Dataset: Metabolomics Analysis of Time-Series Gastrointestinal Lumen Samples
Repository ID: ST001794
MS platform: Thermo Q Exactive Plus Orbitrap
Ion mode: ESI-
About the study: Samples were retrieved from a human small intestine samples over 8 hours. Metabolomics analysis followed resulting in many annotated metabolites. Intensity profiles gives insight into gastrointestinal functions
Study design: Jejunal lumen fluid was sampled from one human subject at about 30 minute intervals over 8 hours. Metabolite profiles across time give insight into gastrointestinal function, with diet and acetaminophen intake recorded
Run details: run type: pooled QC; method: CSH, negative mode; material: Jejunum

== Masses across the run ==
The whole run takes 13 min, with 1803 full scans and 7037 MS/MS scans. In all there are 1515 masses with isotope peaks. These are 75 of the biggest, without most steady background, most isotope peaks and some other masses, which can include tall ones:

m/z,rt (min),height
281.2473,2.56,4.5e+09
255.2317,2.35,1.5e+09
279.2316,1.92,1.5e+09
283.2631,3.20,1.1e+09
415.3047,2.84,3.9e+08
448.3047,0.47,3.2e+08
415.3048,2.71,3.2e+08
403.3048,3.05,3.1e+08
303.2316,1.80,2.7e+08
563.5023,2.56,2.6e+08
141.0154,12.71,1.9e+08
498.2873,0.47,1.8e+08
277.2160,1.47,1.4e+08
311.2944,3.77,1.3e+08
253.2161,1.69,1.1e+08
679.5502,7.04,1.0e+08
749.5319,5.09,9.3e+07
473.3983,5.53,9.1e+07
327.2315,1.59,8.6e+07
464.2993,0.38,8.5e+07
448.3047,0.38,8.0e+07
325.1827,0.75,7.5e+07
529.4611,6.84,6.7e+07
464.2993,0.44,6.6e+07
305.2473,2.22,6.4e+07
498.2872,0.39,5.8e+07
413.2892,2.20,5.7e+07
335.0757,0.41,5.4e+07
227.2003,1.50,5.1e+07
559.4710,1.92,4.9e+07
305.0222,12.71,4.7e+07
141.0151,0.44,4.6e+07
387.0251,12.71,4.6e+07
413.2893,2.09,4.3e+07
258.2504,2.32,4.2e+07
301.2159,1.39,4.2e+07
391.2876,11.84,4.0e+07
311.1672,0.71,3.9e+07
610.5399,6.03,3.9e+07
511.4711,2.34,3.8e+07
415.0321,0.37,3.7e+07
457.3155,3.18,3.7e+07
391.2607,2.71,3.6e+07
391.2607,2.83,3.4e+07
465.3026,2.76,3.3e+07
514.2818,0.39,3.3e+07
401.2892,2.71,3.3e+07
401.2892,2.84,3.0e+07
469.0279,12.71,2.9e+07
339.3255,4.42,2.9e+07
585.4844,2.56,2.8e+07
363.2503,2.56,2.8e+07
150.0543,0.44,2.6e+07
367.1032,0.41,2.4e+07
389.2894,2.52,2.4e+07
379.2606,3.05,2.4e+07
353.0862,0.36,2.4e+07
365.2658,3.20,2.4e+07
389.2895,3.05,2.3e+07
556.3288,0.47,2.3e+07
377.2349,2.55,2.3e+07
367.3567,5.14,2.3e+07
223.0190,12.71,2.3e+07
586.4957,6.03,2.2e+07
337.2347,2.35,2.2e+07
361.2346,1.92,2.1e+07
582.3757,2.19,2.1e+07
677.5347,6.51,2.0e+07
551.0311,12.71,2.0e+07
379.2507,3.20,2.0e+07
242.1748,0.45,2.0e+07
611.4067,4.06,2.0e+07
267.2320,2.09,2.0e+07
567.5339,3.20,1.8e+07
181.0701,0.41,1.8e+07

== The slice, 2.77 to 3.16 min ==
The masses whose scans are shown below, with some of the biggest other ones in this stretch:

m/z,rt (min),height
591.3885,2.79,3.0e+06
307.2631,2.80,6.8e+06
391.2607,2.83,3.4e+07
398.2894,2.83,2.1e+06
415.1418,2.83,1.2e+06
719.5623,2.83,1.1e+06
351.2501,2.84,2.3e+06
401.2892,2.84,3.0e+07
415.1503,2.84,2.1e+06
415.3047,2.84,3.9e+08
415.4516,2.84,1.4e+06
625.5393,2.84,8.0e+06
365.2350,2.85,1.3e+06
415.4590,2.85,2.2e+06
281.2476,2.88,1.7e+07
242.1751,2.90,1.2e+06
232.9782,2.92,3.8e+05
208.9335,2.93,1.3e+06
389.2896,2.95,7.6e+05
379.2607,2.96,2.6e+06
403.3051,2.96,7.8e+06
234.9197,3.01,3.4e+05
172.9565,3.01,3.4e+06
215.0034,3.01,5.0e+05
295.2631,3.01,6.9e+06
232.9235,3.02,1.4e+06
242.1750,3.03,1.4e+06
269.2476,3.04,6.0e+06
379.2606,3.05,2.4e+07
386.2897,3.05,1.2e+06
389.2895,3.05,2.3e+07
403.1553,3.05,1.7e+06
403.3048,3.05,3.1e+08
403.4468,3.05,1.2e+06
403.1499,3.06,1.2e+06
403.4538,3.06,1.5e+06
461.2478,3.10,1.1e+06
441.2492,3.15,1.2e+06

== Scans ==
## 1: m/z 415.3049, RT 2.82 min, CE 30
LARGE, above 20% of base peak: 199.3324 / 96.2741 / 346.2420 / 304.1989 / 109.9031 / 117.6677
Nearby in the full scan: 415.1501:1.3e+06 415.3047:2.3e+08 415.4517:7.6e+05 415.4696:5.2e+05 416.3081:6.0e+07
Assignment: Ion formula probably C23H43O6-. Much of the strong signal is not assigned to this ion.

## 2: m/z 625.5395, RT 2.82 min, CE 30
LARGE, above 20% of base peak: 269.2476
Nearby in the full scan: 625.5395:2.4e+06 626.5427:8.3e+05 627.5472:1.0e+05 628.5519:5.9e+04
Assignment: Ion formula probably C38H73O6-. A better scan would help confirm this.
Peaks:
- 269.2476 C17H33O2-

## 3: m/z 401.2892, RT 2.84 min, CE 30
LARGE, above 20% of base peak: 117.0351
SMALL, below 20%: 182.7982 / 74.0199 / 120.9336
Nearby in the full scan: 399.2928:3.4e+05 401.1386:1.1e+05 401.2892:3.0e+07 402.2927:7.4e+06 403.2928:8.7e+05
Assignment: Appears at about the same time as scan 1, and together they fit one molecule, C21H40O4, as [M+CH3COO]- there and [M+HCOO]- here. So this ion is probably C22H41O6-.

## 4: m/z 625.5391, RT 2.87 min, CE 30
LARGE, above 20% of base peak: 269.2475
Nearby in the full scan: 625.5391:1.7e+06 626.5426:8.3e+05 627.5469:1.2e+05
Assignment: Ion formula probably C38H73O6-. A better scan would help confirm this.
Peaks:
- 269.2475 C17H33O2-

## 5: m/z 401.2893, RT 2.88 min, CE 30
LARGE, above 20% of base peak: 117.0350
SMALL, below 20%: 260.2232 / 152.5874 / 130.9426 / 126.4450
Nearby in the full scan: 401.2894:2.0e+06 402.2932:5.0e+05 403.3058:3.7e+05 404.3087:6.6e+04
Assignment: Appears at about the same time as scan 1, and the two masses fit one molecule, C21H40O4, as [M+CH3COO]- there and [M+HCOO]- here. So this ion is probably C22H41O6-.
Peaks:
- 117.0350 C8H5O-
Structure candidates for C22H42O6 [M-H]-, most likely first:
- Span 40, CCCCCCCCCCCCCCCC(=O)OCC(O)C1OCC(O)C1O: 0.11
- none of these: 0.89

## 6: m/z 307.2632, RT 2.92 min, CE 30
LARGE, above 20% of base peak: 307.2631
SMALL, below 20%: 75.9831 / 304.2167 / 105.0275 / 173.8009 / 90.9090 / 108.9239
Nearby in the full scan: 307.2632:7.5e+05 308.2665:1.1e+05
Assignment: Ion formula probably C20H35O2-.

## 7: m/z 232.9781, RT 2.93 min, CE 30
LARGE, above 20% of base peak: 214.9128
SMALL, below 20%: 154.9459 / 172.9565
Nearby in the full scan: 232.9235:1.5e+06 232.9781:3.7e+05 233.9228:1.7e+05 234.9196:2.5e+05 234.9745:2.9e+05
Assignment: Reads as inorganic or metal-containing ion. The spectrum may be mixed.

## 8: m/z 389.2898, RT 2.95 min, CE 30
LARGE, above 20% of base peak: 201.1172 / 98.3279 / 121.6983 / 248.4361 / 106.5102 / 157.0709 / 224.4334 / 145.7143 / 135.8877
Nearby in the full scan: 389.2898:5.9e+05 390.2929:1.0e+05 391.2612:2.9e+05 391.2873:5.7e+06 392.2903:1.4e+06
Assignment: Ion formula probably C21H41O6-. A better scan would help confirm this. Much of the strong signal is not assigned to this ion.

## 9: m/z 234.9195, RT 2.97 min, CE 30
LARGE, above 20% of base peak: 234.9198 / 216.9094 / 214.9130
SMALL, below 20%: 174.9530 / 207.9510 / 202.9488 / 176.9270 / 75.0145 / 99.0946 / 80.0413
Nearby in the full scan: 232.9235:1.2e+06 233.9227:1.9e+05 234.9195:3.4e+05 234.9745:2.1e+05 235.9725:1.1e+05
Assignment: Precursor loses H2O to 216.9094, HF to 214.9130. No formula scored well. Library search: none.

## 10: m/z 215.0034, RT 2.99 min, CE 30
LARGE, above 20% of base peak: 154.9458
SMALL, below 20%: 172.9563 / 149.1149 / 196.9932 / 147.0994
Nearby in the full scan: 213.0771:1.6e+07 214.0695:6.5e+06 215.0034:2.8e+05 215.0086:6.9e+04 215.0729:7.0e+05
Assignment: Candidate ion formulas, none certain: C10H9Cl2O-, score 0.41; C9H9ClO2P-, score 0.12. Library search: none. The spectrum may be mixed.

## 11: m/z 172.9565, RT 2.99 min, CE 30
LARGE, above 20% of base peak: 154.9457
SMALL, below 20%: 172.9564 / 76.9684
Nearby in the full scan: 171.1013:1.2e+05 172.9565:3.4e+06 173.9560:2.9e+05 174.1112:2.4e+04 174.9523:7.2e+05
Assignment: Ion formula probably C7H3Cl2O-. May be an in-source fragment.

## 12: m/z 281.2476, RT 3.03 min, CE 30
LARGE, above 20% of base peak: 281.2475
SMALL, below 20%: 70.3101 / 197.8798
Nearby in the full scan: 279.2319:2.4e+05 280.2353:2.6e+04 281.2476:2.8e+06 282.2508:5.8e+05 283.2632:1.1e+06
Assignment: Ion formula probably C18H33O2-. A better scan would help confirm this.

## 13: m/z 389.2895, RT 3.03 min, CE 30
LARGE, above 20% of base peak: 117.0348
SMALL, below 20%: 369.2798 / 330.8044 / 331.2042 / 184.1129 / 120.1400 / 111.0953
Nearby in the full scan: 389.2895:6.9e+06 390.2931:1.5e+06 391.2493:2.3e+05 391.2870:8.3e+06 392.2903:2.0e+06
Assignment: Ion formula probably C21H41O6-. A better scan would help confirm this.
Peaks:
- 117.0348 C8H5O-

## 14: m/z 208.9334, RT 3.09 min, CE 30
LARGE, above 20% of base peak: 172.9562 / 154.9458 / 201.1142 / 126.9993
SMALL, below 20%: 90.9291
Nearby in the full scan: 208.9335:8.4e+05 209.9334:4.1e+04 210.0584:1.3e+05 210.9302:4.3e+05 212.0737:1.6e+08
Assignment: Likely formula C7H5Cl3O ([M-H]-, ion C7H4Cl3O-).
Peaks:
- 172.9562 C7H3Cl2O-

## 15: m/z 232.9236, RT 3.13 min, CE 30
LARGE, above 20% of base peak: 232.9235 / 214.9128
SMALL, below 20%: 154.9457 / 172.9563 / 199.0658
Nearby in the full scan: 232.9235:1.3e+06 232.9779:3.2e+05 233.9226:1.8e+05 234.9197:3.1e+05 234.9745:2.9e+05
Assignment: Reads as inorganic or metal-containing ion.

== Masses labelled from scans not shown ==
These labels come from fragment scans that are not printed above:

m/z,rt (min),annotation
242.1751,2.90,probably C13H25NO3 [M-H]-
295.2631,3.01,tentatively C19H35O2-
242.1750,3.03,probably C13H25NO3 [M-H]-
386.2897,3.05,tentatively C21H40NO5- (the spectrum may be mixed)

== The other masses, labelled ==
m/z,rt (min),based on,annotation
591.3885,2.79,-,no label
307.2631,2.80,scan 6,tentatively C20H35O2-
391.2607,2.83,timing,probably [M+Cl]- of the molecule that gives 415.3047 (tentatively C21H40O4)
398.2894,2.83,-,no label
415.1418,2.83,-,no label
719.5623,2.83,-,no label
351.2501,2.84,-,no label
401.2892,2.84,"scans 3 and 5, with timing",probably [M+HCOO]- of the molecule that gives 415.3047 (tentatively C21H40O4)
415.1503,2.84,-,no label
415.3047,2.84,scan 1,"tentatively C23H43O6- (the spectrum may be mixed), which with 401.2892 and 391.2607 fits [M+CH3COO]- of C21H40O4"
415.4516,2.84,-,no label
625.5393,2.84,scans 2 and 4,tentatively C38H73O6-
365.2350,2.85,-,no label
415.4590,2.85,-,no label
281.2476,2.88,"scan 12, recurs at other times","tentatively C18H33O2- (perhaps background, or a peak's tail)"
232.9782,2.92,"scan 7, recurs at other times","probably an inorganic or metal-containing ion (perhaps background, or a peak's tail)"
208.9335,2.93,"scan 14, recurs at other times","probably C7H5Cl3O [M-H]- (perhaps background, or a peak's tail)"
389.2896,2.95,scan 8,"tentatively C21H41O6- (the spectrum may be mixed), which with 403.3051 and 379.2607 fits [M+HCOO]- of C20H40O4"
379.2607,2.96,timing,probably [M+Cl]- of the molecule that gives 389.2896 (tentatively C20H40O4)
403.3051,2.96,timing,probably [M+CH3COO]- of the molecule that gives 389.2896 (tentatively C20H40O4)
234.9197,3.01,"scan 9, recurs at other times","no label (perhaps background, or a peak's tail)"
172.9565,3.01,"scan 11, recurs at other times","tentatively C7H3Cl2O- (perhaps background, or a peak's tail)"
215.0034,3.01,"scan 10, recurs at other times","no label (perhaps background, or a peak's tail)"
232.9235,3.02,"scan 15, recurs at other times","probably an inorganic or metal-containing ion (perhaps background, or a peak's tail)"
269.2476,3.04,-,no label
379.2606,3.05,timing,probably [M+Cl]- of the molecule that gives 389.2895 (tentatively C20H40O4)
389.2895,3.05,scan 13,"tentatively C21H41O6-, which with 403.3048 and 379.2606 fits [M+HCOO]- of C20H40O4"
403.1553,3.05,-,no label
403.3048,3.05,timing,probably [M+CH3COO]- of the molecule that gives 389.2895 (tentatively C20H40O4)
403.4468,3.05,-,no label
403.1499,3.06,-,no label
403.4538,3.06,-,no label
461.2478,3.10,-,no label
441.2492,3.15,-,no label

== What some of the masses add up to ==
- At 2.84 min, 3 masses probably come from one molecule, C21H40O4: 415.3047 [M+CH3COO]-, 401.2892 [M+HCOO]- and 391.2607 [M+Cl]-.
- At 2.95 min, 3 masses probably come from one molecule, C20H40O4: 389.2896 [M+HCOO]-, 403.3051 [M+CH3COO]- and 379.2607 [M+Cl]-.
- At 3.05 min, 3 masses probably come from one molecule, C20H40O4: 389.2895 [M+HCOO]-, 403.3048 [M+CH3COO]- and 379.2606 [M+Cl]-.